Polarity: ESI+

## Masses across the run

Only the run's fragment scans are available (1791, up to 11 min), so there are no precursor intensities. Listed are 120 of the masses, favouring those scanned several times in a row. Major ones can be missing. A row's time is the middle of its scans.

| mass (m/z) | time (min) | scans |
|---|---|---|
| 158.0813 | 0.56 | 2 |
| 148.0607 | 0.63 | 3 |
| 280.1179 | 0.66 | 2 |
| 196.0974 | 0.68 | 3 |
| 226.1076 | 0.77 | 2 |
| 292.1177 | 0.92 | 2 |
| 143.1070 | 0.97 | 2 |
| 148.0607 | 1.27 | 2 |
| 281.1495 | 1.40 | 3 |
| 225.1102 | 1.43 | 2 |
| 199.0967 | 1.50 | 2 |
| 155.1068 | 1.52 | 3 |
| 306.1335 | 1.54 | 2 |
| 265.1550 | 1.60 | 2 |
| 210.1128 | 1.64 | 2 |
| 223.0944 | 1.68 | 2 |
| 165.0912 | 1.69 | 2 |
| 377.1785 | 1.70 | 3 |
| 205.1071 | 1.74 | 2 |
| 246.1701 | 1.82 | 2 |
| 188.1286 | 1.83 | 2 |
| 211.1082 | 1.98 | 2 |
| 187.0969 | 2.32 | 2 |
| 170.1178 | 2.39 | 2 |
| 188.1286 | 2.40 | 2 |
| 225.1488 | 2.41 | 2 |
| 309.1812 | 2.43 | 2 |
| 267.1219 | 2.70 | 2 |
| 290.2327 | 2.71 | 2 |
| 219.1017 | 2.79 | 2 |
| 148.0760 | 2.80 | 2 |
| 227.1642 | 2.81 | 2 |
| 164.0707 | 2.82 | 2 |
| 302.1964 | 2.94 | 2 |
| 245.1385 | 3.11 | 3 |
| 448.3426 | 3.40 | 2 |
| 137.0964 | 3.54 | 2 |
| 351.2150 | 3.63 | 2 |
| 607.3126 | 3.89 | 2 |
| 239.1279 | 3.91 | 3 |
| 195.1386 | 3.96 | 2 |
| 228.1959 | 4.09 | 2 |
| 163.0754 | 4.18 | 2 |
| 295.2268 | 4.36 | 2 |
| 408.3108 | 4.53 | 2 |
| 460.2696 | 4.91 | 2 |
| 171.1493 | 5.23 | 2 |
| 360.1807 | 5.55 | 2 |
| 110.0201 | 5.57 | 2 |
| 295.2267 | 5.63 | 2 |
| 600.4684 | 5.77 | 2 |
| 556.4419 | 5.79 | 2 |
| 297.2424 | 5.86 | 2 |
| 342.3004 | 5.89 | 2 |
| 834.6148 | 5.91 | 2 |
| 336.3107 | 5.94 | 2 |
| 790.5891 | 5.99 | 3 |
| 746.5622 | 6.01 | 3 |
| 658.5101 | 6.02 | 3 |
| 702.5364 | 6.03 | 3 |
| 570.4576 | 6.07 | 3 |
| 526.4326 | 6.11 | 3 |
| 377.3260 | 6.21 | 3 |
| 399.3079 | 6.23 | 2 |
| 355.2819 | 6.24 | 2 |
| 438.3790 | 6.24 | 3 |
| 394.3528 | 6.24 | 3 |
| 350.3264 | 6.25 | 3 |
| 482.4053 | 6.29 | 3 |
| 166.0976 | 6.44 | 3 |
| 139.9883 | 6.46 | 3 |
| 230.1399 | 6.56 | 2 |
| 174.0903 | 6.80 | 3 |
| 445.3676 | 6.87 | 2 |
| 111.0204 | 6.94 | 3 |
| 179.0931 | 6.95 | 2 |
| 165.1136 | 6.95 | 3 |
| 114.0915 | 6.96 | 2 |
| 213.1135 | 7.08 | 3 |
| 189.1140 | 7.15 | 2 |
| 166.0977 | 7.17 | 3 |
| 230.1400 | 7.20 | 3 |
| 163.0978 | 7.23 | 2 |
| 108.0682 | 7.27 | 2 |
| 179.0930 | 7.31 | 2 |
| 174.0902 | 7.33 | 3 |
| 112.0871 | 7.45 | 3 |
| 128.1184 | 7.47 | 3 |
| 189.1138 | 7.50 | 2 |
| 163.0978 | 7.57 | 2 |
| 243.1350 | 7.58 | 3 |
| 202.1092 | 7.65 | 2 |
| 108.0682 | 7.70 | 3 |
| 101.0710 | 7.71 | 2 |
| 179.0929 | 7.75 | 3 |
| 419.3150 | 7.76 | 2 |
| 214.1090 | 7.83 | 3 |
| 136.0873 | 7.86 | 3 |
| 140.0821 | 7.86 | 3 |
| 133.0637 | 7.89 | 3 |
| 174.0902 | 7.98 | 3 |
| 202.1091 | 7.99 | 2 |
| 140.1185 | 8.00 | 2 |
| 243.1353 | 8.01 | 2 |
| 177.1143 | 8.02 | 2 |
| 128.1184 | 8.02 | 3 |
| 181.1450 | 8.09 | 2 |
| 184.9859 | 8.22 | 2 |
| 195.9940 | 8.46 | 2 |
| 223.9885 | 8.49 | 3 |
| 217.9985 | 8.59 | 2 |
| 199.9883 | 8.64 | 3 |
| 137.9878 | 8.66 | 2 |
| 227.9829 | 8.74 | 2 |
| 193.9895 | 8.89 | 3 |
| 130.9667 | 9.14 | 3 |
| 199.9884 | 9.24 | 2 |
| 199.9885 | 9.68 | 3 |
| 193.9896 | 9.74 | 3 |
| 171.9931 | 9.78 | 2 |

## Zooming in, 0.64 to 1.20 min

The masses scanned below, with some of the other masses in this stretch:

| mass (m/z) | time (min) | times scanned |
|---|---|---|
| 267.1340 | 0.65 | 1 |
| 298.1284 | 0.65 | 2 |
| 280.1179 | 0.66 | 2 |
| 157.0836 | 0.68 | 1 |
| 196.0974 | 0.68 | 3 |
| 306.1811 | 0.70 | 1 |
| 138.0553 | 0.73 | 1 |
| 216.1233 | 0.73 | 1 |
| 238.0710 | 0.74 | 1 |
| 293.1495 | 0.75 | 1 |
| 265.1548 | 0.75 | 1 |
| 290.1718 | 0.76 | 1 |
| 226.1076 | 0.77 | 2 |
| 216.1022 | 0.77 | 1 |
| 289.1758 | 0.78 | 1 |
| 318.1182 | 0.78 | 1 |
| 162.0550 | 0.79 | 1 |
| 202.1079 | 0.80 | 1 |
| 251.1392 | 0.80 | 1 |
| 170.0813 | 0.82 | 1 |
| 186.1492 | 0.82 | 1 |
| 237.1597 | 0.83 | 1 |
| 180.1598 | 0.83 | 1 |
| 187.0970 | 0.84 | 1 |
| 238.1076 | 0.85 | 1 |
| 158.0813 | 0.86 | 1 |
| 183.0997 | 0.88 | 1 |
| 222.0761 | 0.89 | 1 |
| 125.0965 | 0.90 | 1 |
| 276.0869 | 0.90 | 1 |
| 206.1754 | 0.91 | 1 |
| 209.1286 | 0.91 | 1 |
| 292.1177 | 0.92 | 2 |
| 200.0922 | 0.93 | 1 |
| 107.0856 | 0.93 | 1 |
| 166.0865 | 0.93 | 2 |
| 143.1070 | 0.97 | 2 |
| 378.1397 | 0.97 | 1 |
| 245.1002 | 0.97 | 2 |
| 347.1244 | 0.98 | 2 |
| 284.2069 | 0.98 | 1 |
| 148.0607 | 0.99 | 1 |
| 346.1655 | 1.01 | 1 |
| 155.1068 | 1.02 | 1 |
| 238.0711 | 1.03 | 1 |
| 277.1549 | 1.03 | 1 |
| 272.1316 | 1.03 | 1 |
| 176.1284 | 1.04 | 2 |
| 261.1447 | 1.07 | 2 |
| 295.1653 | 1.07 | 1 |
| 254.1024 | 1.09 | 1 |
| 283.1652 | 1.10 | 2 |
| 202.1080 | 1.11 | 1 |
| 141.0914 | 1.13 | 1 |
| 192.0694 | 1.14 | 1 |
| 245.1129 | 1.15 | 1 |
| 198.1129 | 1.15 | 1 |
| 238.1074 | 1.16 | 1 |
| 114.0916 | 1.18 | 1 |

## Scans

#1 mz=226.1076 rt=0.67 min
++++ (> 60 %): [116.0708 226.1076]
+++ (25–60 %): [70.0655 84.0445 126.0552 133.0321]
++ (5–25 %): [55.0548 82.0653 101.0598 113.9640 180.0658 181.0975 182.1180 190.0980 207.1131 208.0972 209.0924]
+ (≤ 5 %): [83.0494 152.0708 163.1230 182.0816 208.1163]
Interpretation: The ion is C11H16NO4+. (p = 0.98).
Fragment ions: 226.1076 precursor; 208.0972 C11H14NO3+ (H2O lost); 182.1180 C10H16NO2+ (CO2 lost); 182.0816 C9H12NO3+ (C2H4O lost); 180.0658 C9H10NO3+ (C2H6O lost); 152.0708 C8H10NO2+ (C3H6O2 lost); 126.0552 C6H8NO2+ (C5H8O2 lost); 116.0708 C5H10NO2+ (C6H6O2 lost); 101.0598 C5H9O2+ (C6H7NO2 lost); 84.0445 C4H6NO+ (C7H10O3 lost); 83.0494 C5H7O+ (C6H9NO3 lost); 82.0653 C5H8N+ (C6H8O4 lost); 70.0655 C4H8N+ (C7H8O4 lost); 55.0548 C4H7+ (C7H9NO4 lost)

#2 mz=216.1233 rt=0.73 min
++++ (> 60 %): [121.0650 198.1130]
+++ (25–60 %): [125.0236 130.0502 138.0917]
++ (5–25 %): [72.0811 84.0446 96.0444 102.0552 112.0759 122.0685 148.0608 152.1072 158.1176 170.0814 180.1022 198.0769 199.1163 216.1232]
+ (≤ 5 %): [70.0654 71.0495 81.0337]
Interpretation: The ion is C10H18NO4+. (p = 1.00).
Fragment ions: 216.1232 precursor; 198.1130 C10H16NO3+ (H2O lost); 180.1022 C10H14NO2+ (2 H2O lost); 170.0814 C8H12NO3+ (C2H6O lost); 158.1176 C8H16NO2+ (C2H2O2 lost); 152.1072 C9H14NO+ (CH2O2 + H2O lost); 148.0608 C5H10NO4+ (C5H8 lost); 138.0917 C8H12NO+ (C2H6O3 lost); 130.0502 C5H8NO3+ (C5H10O lost); 121.0650 C8H9O+; 112.0759 C6H10NO+ (C4H8O3 lost); 102.0552 C4H8NO2+ (C6H10O2 lost); 96.0444 C5H6NO+ (C5H12O3 lost); 84.0446 C4H6NO+ (C6H12O3 lost); 81.0337 C5H5O+ (C5H13NO3 lost); 72.0811 C4H10N+ (C6H8O4 lost); 71.0495 C4H7O+ (C6H11NO3 lost); 70.0654 C4H8N+ (C6H10O4 lost)

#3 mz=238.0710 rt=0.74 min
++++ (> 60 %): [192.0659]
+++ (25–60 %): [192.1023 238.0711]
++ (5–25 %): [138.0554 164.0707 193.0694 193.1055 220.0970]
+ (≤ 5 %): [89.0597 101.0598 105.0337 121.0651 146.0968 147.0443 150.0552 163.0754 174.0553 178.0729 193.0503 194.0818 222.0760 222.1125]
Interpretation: C11H12NO5+; most likely C11H11NO5 as [M+H]+. No structure assigned. (p = 0.93).
Fragment ions: 238.0711 precursor; 192.0659 C10H10NO3+ (CH2O2 lost); 164.0707 C9H10NO2+ (C2H2O3 lost); 138.0554 C7H8NO2+ (C4H4O3 lost)

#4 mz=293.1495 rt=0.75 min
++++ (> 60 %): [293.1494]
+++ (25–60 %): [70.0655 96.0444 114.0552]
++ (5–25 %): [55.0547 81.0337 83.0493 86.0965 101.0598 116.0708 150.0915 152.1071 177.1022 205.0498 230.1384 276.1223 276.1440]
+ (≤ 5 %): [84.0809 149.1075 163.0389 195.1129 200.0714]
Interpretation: Tentative composition C15H21N2O4+. (p = 0.63).
Fragment ions: 293.1494 precursor; 205.0498 C11H9O4+ (C4H12N2 lost); 200.0714 C12H10NO2+; 195.1129 C10H15N2O2+ (C5H6O2 lost); 177.1022 C10H13N2O+ (C5H8O3 lost); 163.0389 C9H7O3+ (C6H14N2O lost); 152.1071 C9H14NO+ (C6H7NO3 lost); 150.0915 C9H12NO+ (C6H9NO3 lost); 149.1075 C9H13N2+ (C6H8O4 lost); 116.0708 C5H10NO2+ (C10H11NO2 lost); 114.0552 C5H8NO2+ (C10H13NO2 lost); 101.0598 C5H9O2+ (C10H12N2O2 lost); 96.0444 C5H6NO+ (C10H15NO3 lost); 86.0965 C5H12N+; 84.0809 C5H10N+; 83.0493 C5H7O+; 81.0337 C5H5O+; 70.0655 C4H8N+; 55.0547 C4H7+

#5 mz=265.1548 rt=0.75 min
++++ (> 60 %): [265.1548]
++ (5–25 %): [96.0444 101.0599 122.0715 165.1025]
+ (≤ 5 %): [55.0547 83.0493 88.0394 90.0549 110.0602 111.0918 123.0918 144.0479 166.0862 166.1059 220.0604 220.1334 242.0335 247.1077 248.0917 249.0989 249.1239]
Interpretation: The ion is C14H21N2O3+. (p = 0.99).
Fragment ions: 265.1548 precursor; 249.1239 C13H17N2O3+ (CH4 lost); 220.1334 C13H18NO2+ (CH3NO lost); 166.0862 C9H12NO2+ (C5H9NO lost); 165.1025 C9H13N2O+ (C5H8O2 lost); 123.0918 C7H11N2+ (C7H10O3 lost); 111.0918 C6H11N2+ (C8H10O3 lost); 110.0602 C6H8NO+ (C8H13NO2 lost); 101.0599 C5H9O2+ (C9H12N2O lost); 96.0444 C5H6NO+ (C9H15NO2 lost); 90.0549 C3H8NO2+ (C11H13NO lost); 88.0394 C3H6NO2+ (C11H15NO lost); 83.0493 C5H7O+ (C9H14N2O2 lost); 55.0547 C4H7+

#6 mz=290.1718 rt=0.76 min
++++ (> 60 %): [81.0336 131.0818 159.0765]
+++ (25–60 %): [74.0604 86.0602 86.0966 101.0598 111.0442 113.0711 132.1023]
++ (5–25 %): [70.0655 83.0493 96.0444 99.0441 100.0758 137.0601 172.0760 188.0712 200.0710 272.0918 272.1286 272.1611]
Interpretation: Precursor loses H2O to 272.1611. Formula candidates: C12H24N3O5+ 0.67. If right, neutral C12H23N3O5, [M+H]+. If C12H24N3O5+: assigned ions: 272.1611 C12H22N3O4+, 172.0760 C11H10NO+, 159.0765 C6H11N2O3+, 137.0601 C8H9O2+, 132.1023 C6H14NO2+, 131.0818 C5H11N2O2+, 113.0711 C5H9N2O+, 111.0442 C6H7O2+, 101.0598 C5H9O2+, 100.0758 C5H10NO+, 99.0441 C5H7O2+, 96.0444 C5H6NO+, 86.0966 C5H12N+, 86.0602 C4H8NO+, 83.0493 C5H7O+, 81.0336 C5H5O+, 74.0604 C3H8NO+, 70.0655 C4H8N+. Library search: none.

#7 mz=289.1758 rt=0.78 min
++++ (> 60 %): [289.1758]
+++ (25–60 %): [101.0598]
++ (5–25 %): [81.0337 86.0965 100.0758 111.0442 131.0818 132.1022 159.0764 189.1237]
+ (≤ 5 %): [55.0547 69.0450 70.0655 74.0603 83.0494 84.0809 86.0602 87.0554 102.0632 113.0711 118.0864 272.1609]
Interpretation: The ion is C13H25N2O5+. (p = 0.93). Class: Carboxylic acids and derivatives.
Fragment ions: 289.1758 precursor; 189.1237 C8H17N2O3+ (C5H8O2 lost); 159.0764 C6H11N2O3+ (C7H14O2 lost); 132.1022 C6H14NO2+ (C7H11NO3 lost); 131.0818 C5H11N2O2+ (C8H14O3 lost); 118.0864 C5H12NO2+ (C8H13NO3 lost); 113.0711 C5H9N2O+ (C8H16O4 lost); 111.0442 C6H7O2+ (C7H18N2O3 lost); 101.0598 C5H9O2+ (C8H16N2O3 lost); 100.0758 C5H10NO+ (C8H15NO4 lost); 87.0554 C3H7N2O+; 86.0965 C5H12N+; 86.0602 C4H8NO+; 84.0809 C5H10N+; 83.0494 C5H7O+; 81.0337 C5H5O+; 74.0603 C3H8NO+; 70.0655 C4H8N+; 69.0450 C3H5N2+; 55.0547 C4H7+

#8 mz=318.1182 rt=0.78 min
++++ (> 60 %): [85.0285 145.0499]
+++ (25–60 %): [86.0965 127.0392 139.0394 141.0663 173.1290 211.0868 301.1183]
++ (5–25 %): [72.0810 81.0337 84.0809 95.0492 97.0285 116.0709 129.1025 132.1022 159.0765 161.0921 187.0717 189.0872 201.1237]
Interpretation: The ion is C13H20NO8+. (p = 0.96).
Fragment ions: 145.0499 C6H9O4+ (C7H11NO4 lost); 139.0394 C7H7O3+ (C6H13NO5 lost); 132.1022 C6H14NO2+ (C7H6O6 lost); 127.0392 C6H7O3+ (C7H13NO5 lost); 116.0709 C5H10NO2+; 97.0285 C5H5O2+; 95.0492 C6H7O+; 86.0965 C5H12N+; 85.0285 C4H5O2+; 84.0809 C5H10N+; 81.0337 C5H5O+; 72.0810 C4H10N+

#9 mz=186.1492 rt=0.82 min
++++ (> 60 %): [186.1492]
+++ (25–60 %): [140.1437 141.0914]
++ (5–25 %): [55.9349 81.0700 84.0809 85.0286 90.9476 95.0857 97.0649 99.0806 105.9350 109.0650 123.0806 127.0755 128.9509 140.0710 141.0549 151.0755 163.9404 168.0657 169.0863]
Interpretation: C10H20NO2+; most likely C10H19NO2 as [M+H]+. No structure assigned. (p = 0.95). Class: Carboxylic acids and derivatives.
Fragment ions: 186.1492 precursor; 141.0914 C8H13O2+ (C2H7N lost); 140.1437 C9H18N+ (CH2O2 lost); 127.0755 C7H11O2+ (C3H9N lost); 123.0806 C8H11O+; 109.0650 C7H9O+; 99.0806 C6H11O+ (C4H9NO lost); 97.0649 C6H9O+ (C4H11NO lost); 95.0857 C7H11+ (C3H9NO2 lost); 85.0286 C4H5O2+ (C6H15N lost); 84.0809 C5H10N+ (C5H10O2 lost); 81.0700 C6H9+ (C4H11NO2 lost)

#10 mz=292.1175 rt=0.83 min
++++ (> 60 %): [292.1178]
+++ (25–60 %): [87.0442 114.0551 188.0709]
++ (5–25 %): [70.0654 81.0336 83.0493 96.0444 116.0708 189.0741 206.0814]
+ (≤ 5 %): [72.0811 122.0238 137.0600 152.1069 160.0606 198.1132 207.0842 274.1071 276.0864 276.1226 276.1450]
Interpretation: Tentative composition C15H18NO5+. (p = 0.60).
Fragment ions: 292.1178 precursor; 276.0864 C14H14NO5+ (CH4 lost); 274.1071 C15H16NO4+ (H2O lost); 206.0814 C11H12NO3+ (C4H6O2 lost); 188.0709 C11H10NO2+ (C4H8O3 lost); 160.0606 C6H10NO4+ (C9H8O lost); 152.1069 C9H14NO+ (C6H4O4 lost); 137.0600 C8H9O2+ (C7H9NO3 lost); 122.0238 C6H4NO2+ (C9H14O3 lost); 116.0708 C5H10NO2+ (C10H8O3 lost); 114.0551 C5H8NO2+ (C10H10O3 lost); 96.0444 C5H6NO+ (C10H12O4 lost); 87.0442 C4H7O2+; 83.0493 C5H7O+; 81.0336 C5H5O+; 72.0811 C4H10N+; 70.0654 C4H8N+

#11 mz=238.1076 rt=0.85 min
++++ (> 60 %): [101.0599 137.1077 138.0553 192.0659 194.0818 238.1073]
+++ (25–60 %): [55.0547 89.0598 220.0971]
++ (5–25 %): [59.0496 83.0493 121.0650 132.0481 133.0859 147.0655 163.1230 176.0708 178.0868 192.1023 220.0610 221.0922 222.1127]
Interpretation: C12H16NO4+; most likely C12H15NO4 as [M+H]+. No structure assigned. (p = 0.88).
Fragment ions: 238.1073 precursor; 220.0971 C12H14NO3+ (H2O lost); 194.0818 C10H12NO3+ (C2H4O lost); 192.1023 C11H14NO2+ (CH2O2 lost); 192.0659 C10H10NO3+ (C2H6O lost); 178.0868 C10H12NO2+ (C2H4O2 lost); 176.0708 C10H10NO2+ (C2H6O2 lost); 147.0655 C6H11O4+ (C6H5N lost); 138.0553 C7H8NO2+ (C5H8O2 lost); 133.0859 C6H13O3+ (C6H3NO lost); 121.0650 C8H9O+ (C4H7NO3 lost); 101.0599 C5H9O2+ (C7H7NO2 lost); 89.0598 C4H9O2+ (C8H7NO2 lost); 83.0493 C5H7O+ (C7H9NO3 lost); 59.0496 C3H7O+ (C9H9NO3 lost); 55.0547 C4H7+ (C8H9NO4 lost)

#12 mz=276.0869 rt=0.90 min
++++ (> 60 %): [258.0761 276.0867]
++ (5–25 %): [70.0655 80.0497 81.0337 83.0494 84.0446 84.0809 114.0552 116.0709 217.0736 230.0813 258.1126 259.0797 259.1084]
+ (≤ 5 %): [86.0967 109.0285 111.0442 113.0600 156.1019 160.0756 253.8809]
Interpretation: C14H14NO5+; most likely C14H13NO5 as [M+H]+. No structure assigned. (p = 0.85).
Fragment ions: 276.0867 precursor; 258.0761 C14H12NO4+ (H2O lost); 230.0813 C13H12NO3+ (CH2O2 lost); 217.0736 C12H11NO3+•; 160.0756 C10H10NO+ (C4H4O4 lost); 114.0552 C5H8NO2+ (C9H6O3 lost); 113.0600 C6H9O2+ (C8H5NO3 lost); 111.0442 C6H7O2+ (C8H7NO3 lost); 109.0285 C6H5O2+ (C8H9NO3 lost); 84.0446 C4H6NO+ (C10H8O4 lost); 83.0494 C5H7O+ (C9H7NO4 lost); 81.0337 C5H5O+ (C9H9NO4 lost); 80.0497 C5H6N+ (C9H8O5 lost); 70.0655 C4H8N+
Ranked candidates for C14H13NO5 [M+H]+: lavendustin c, O=C(O)c1cc(NCc2cc(O)ccc2O)ccc1O, p=0.14; O=C1C2C3OC(C(O)C3O)C2C(=O)N1c1ccccc1, p=0.04; other, p=0.82

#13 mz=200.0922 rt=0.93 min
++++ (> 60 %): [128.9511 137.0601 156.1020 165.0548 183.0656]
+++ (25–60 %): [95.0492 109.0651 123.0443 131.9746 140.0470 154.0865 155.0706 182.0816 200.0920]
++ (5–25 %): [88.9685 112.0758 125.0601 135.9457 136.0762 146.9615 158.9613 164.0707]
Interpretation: The ion is C9H14NO4+. (p = 0.95).
Fragment ions: 200.0920 precursor; 183.0656 C9H11O4+ (NH3 lost); 182.0816 C9H12NO3+ (H2O lost); 165.0548 C9H9O3+ (H2O + NH3 lost); 164.0707 C9H10NO2+ (2 H2O lost); 156.1020 C8H14NO2+ (CO2 lost); 155.0706 C8H11O3+ (CH3NO lost); 154.0865 C8H12NO2+ (CH2O2 lost); 140.0470 C7H8O3+•; 137.0601 C8H9O2+ (CH5NO2 lost); 136.0762 C8H10NO+ (CH2O2 + H2O lost); 125.0601 C7H9O2+ (C2H5NO2 lost); 123.0443 C7H7O2+ (C2H7NO2 lost); 112.0758 C6H10NO+ (C3H4O3 lost); 109.0651 C7H9O+ (C2H5NO3 lost); 95.0492 C6H7O+ (C3H7NO3 lost)

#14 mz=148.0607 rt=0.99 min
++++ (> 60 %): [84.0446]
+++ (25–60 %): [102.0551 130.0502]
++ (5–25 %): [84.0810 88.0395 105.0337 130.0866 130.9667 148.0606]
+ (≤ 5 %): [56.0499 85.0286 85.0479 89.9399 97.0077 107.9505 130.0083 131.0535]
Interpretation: Formula C5H9NO4, ion [M+H]+. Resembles glutamic acid (OC(=O)C(N)CCC(=O)O) but not peak for peak; possibly an isomer. (Organic acids and derivatives / Carboxylic acids and derivatives).
Fragment ions: 148.0606 precursor; 130.0502 C5H8NO3+ (H2O lost); 102.0551 C4H8NO2+ (CH2O2 lost); 85.0286 C4H5O2+ (CH5NO2 lost); 84.0446 C4H6NO+ (CH2O2 + H2O lost); 56.0499 C3H6N+ (C2H4O4 lost)

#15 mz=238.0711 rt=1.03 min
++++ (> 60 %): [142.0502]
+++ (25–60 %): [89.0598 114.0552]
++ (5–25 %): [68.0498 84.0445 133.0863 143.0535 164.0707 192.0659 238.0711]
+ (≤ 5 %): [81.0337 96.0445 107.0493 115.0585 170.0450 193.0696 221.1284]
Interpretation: The ion is C11H12NO5+. (p = 1.00). Class: Carboxylic acids and derivatives.
Fragment ions: 238.0711 precursor; 192.0659 C10H10NO3+ (CH2O2 lost); 170.0450 C7H8NO4+ (C4H4O lost); 164.0707 C9H10NO2+ (C2H2O3 lost); 142.0502 C6H8NO3+ (C5H4O2 lost); 114.0552 C5H8NO2+ (C6H4O3 lost); 84.0445 C4H6NO+ (C7H6O4 lost); 68.0498 C4H6N+ (C7H6O5 lost)

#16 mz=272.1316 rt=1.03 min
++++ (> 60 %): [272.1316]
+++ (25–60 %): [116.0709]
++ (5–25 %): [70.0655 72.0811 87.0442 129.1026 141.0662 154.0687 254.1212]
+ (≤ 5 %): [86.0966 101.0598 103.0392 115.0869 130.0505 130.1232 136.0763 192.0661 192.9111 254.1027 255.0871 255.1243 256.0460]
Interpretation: Tentative composition C13H22NO3S+. (p = 0.59).
Fragment ions: 272.1316 precursor; 254.1212 C13H20NO2S+ (H2O lost); 154.0687 C8H12NS+ (C5H10O3 lost); 136.0763 C8H10NO+ (C5H12O2S lost); 130.1232 C7H16NO+ (C6H6O2S lost); 130.0505 C5H8NO3+ (C8H14S lost); 116.0709 C5H10NO2+ (C8H12OS lost); 103.0392 C4H7O3+ (C9H15NS lost); 101.0598 C5H9O2+ (C8H13NOS lost); 87.0442 C4H7O2+ (C9H15NOS lost); 86.0966 C5H12N+ (C8H10O3S lost); 72.0811 C4H10N+; 70.0655 C4H8N+

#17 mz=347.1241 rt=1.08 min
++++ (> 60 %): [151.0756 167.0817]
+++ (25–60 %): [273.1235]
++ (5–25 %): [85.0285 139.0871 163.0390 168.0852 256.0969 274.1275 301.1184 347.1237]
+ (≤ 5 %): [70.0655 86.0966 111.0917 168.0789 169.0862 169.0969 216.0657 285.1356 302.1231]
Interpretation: C17H19N2O6+; most likely C17H18N2O6 as [M+H]+. No structure assigned. (p = 0.93).
Fragment ions: 347.1237 precursor; 301.1184 C16H17N2O4+ (CH2O2 lost); 273.1235 C15H17N2O3+ (C2H2O3 lost); 256.0969 C15H14NO3+ (C2H5NO3 lost); 167.0817 C8H11N2O2+ (C9H8O4 lost); 163.0390 C9H7O3+ (C8H12N2O3 lost); 151.0756 C9H11O2+ (C8H8N2O4 lost); 139.0871 C7H11N2O+; 85.0285 C4H5O2+

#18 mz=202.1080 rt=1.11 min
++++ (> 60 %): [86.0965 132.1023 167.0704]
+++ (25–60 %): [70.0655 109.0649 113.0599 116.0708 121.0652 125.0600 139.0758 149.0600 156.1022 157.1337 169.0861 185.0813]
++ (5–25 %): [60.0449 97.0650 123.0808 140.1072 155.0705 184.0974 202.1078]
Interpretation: The ion is C9H16NO4+. (p = 0.93).
Fragment ions: 202.1078 precursor; 185.0813 C9H13O4+ (NH3 lost); 184.0974 C9H14NO3+ (H2O lost); 167.0704 C9H11O3+ (H2O + NH3 lost); 156.1022 C8H14NO2+ (CH2O2 lost); 155.0705 C8H11O3+ (CH5NO lost); 149.0600 C9H9O2+ (2 H2O + NH3 lost); 140.1072 C8H14NO+ (CH2O3 lost); 139.0758 C8H11O2+ (CH5NO2 lost); 132.1023 C6H14NO2+ (C3H2O2 lost); 125.0600 C7H9O2+ (C2H7NO2 lost); 123.0808 C8H11O+ (CH5NO3 lost); 121.0652 C8H9O+; 116.0708 C5H10NO2+ (C4H6O2 lost); 113.0599 C6H9O2+ (C3H7NO2 lost); 109.0649 C7H9O+ (C2H7NO3 lost); 97.0650 C6H9O+ (C3H7NO3 lost); 86.0965 C5H12N+ (C4H4O4 lost); 70.0655 C4H8N+ (C5H8O4 lost); 60.0449 C2H6NO+ (C7H10O3 lost)

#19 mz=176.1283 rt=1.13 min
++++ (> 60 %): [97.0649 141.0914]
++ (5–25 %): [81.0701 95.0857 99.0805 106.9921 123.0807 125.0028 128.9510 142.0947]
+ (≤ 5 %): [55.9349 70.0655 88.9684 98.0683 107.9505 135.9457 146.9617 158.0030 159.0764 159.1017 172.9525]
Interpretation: C8H18NO3+; most likely C8H14O3 as [M+NH4]+. No structure assigned. (p = 0.97).
Fragment ions: 159.1017 C8H15O3+ (NH3 lost); 141.0914 C8H13O2+ (H2O + NH3 lost); 123.0807 C8H11O+ (2 H2O + NH3 lost); 99.0805 C6H11O+ (C2H7NO2 lost); 97.0649 C6H9O+; 95.0857 C7H11+; 81.0701 C6H9+
Ranked candidates for C8H14O3 [M+NH4]+: 5-ethyl-5-[(1R)-1-hydroxyethyl]oxolan-2-one, CCC1(C(C)O)CCC(=O)O1, p=0.05; 4-ethyl-5-oxohexanoic acid, CCC(CCC(=O)O)C(C)=O, p=0.05; 6-(1-hydroxyethyl)-5-methyloxan-2-one, CC(O)C1OC(=O)CCC1C, p=0.04; other, p=0.86

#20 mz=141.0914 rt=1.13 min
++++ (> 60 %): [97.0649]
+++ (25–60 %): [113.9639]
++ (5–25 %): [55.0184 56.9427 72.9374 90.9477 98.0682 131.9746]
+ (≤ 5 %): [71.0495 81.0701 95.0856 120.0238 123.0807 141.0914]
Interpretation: The ion is C8H13O2+. (p = 1.00).
Fragment ions: 141.0914 precursor; 97.0649 C6H9O+ (C2H4O lost); 55.0184 C3H3O+ (C5H10O lost)
Ranked candidates for C8H12O2 [M+H]+: ethenyl hex-2-enoate, C=COC(=O)C=CCCC, p=0.23; 6-ethenoxyhex-1-en-3-one, C=COCCCC(=O)C=C, p=0.07; CCCC=CC(=O)CC=O (in silico), p=0.05; 5-oxooct-6-enal, CC=CC(=O)CCCC=O, p=0.04; ethenyl 4-methylpent-2-enoate, C=COC(=O)C=CC(C)C, p=0.04; other, p=0.57

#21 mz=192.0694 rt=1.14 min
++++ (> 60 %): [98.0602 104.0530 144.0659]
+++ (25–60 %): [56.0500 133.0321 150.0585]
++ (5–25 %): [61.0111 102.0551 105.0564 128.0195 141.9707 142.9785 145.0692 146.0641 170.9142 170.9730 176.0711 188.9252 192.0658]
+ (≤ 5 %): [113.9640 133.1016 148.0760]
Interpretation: N-acetyl-dl-methionine, C7H13NO3S, [M+H]+, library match (level 2). SMILES C(CCSC)(NC(C)=O)C(=O)O Ambiguous: CCCC(=O)NC(CS)C(=O)O fits too. Belongs to Carboxylic acids and derivatives.
Fragment ions: 150.0585 C5H12NO2S+ (C2H2O lost); 146.0641 C6H12NOS+ (CH2O2 lost); 144.0659 C6H10NO3+ (CH4S lost); 133.0321 C5H9O2S+ (C2H5NO lost); 104.0530 C4H10NS+ (C3H4O3 lost); 102.0551 C4H8NO2+ (C3H6OS lost); 98.0602 C5H8NO+ (C2H6O2S lost); 61.0111 C2H5S+ (C5H9NO3 lost); 56.0500 C3H6N+ (C4H8O3S lost)

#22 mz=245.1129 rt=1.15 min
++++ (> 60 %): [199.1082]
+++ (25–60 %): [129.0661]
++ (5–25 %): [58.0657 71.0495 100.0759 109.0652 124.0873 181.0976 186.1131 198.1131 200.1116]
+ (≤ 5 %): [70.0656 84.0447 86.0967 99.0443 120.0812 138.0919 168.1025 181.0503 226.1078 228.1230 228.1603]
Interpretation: Precursor loses CH2O2 to 199.1082. Formula candidates: C10H17N2O5+ 0.86. If right, neutral C10H16N2O5, [M+H]+. If C10H17N2O5+: peaks explained: 199.1082 C9H15N2O3+, 186.1131 C9H16NO3+, 181.0976 C9H13N2O2+, 138.0919 C8H12NO+, 129.0661 C5H9N2O2+, 109.0652 C7H9O+, 100.0759 C5H10NO+, 99.0443 C5H7O2+, 86.0967 C5H12N+, 71.0495 C4H7O+, 70.0656 C4H8N+, 58.0657 C3H8N+. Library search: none.

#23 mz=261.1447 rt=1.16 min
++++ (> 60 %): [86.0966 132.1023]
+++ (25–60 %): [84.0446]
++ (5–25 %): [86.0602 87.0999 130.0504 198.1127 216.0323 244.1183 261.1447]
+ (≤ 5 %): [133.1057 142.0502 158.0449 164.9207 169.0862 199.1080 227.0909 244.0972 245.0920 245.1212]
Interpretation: C11H20N2O5, seen as [M+H]+. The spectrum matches gamma-Glutamylleucine, C(=O)(CCC(N)C(=O)O)NC(CC(C)C)C(=O)O (MSI level 2). Regioisomers cannot be ruled out by MS2. Compound class: Organic acids and derivatives / Carboxylic acids and derivatives.
Fragment ions: 261.1447 precursor; 244.1183 C11H18NO5+ (NH3 lost); 198.1127 C10H16NO3+ (CH5NO2 lost); 169.0862 C9H13O3+ (C2H8N2O2 lost); 142.0502 C6H8NO3+ (C5H13NO2 lost); 132.1023 C6H14NO2+ (C5H7NO3 lost); 130.0504 C5H8NO3+ (C6H13NO2 lost); 86.0966 C5H12N+ (C6H9NO5 lost); 86.0602 C4H8NO+ (C7H13NO4 lost); 84.0446 C4H6NO+ (C7H15NO4 lost)

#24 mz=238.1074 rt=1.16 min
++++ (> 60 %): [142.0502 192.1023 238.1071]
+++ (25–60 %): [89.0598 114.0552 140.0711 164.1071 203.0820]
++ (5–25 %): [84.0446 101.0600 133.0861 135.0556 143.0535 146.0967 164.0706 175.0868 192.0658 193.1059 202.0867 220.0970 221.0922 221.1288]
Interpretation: The ion is C12H16NO4+. (p = 1.00). Class: Carboxylic acids and derivatives.
Fragment ions: 238.1071 precursor; 220.0970 C12H14NO3+ (H2O lost); 202.0867 C12H12NO2+ (2 H2O lost); 192.1023 C11H14NO2+ (CH2O2 lost); 192.0658 C10H10NO3+ (C2H6O lost); 164.1071 C10H14NO+ (C2H2O3 lost); 164.0706 C9H10NO2+ (C3H6O2 lost); 146.0967 C10H12N+ (C2H4O4 lost); 142.0502 C6H8NO3+ (C6H8O lost); 140.0711 C7H10NO2+ (C5H6O2 lost); 133.0861 C6H13O3+ (C6H3NO lost); 114.0552 C5H8NO2+ (C7H8O2 lost); 101.0600 C5H9O2+ (C7H7NO2 lost); 89.0598 C4H9O2+ (C8H7NO2 lost); 84.0446 C4H6NO+ (C8H10O3 lost)

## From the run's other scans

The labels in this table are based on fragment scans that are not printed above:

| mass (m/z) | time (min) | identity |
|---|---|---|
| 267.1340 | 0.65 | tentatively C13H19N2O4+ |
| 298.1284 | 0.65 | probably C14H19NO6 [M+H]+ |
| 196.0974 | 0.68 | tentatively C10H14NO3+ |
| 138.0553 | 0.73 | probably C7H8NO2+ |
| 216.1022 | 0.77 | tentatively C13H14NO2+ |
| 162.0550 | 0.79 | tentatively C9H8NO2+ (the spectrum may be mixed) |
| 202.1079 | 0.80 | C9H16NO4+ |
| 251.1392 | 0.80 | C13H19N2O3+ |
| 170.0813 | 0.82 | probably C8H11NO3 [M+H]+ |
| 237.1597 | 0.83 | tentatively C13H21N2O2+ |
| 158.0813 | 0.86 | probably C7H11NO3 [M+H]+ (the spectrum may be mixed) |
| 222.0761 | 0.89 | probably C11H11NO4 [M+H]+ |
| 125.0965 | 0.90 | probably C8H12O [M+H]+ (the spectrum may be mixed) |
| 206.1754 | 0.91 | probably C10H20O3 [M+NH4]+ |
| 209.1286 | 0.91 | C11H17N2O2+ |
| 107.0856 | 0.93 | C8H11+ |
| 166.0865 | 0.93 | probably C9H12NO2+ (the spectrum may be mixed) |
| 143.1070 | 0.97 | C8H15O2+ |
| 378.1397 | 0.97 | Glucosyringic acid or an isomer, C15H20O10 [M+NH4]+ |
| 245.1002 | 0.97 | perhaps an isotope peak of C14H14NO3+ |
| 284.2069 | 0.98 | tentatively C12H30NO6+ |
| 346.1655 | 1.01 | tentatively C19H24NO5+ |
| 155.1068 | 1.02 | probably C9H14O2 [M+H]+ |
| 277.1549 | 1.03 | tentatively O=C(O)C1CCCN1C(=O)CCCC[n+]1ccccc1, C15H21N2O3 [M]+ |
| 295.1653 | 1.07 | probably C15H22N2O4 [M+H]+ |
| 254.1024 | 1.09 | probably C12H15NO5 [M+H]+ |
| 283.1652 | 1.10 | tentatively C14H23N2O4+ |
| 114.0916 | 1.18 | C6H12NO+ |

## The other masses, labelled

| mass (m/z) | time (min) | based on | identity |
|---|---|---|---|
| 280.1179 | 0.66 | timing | probably [M+H-H2O]+ of the molecule that gives 298.1284 (C14H19NO6) |
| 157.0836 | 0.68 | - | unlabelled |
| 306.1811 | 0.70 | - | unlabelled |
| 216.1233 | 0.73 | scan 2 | C10H18NO4+ |
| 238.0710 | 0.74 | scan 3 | probably C11H11NO5 [M+H]+ |
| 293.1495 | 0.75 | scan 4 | tentatively C15H21N2O4+ |
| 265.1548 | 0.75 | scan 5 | C14H21N2O3+ |
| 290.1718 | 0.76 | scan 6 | unlabelled |
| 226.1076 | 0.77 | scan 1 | C11H16NO4+ |
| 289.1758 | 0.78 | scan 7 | C13H25N2O5+ |
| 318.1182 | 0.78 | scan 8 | C13H20NO8+ |
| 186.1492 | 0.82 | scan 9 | probably C10H19NO2 [M+H]+ |
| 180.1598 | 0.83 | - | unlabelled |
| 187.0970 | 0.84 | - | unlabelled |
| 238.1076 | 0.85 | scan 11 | probably C12H15NO4 [M+H]+ |
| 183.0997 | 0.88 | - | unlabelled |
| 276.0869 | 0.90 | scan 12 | probably C14H13NO5 [M+H]+ |
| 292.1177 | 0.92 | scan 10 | tentatively C15H18NO5+ |
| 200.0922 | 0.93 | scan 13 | C9H14NO4+ |
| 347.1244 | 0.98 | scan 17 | probably C17H18N2O6 [M+H]+ |
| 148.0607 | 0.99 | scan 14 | tentatively glutamic acid or an isomer, C5H9NO4 [M+H]+ |
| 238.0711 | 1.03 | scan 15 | C11H12NO5+ |
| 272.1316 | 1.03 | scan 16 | tentatively C13H22NO3S+ |
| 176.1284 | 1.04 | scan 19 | probably C8H14O3 [M+NH4]+ |
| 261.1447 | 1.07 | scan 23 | putatively gamma-Glutamylleucine or an isomer, C11H20N2O5 [M+H]+ |
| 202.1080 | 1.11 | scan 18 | C9H16NO4+ |
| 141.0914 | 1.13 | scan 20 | C8H13O2+ |
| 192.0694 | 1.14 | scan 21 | putatively N-acetyl-dl-methionine or an isomer, C7H13NO3S [M+H]+ |
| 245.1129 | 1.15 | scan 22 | unlabelled |
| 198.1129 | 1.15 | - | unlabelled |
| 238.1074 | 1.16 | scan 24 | C12H16NO4+ |

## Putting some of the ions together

- At 0.65 min, 2 masses probably come from one molecule, C14H19NO6: 298.1284 [M+H]+ and 280.1179 [M+H-H2O]+.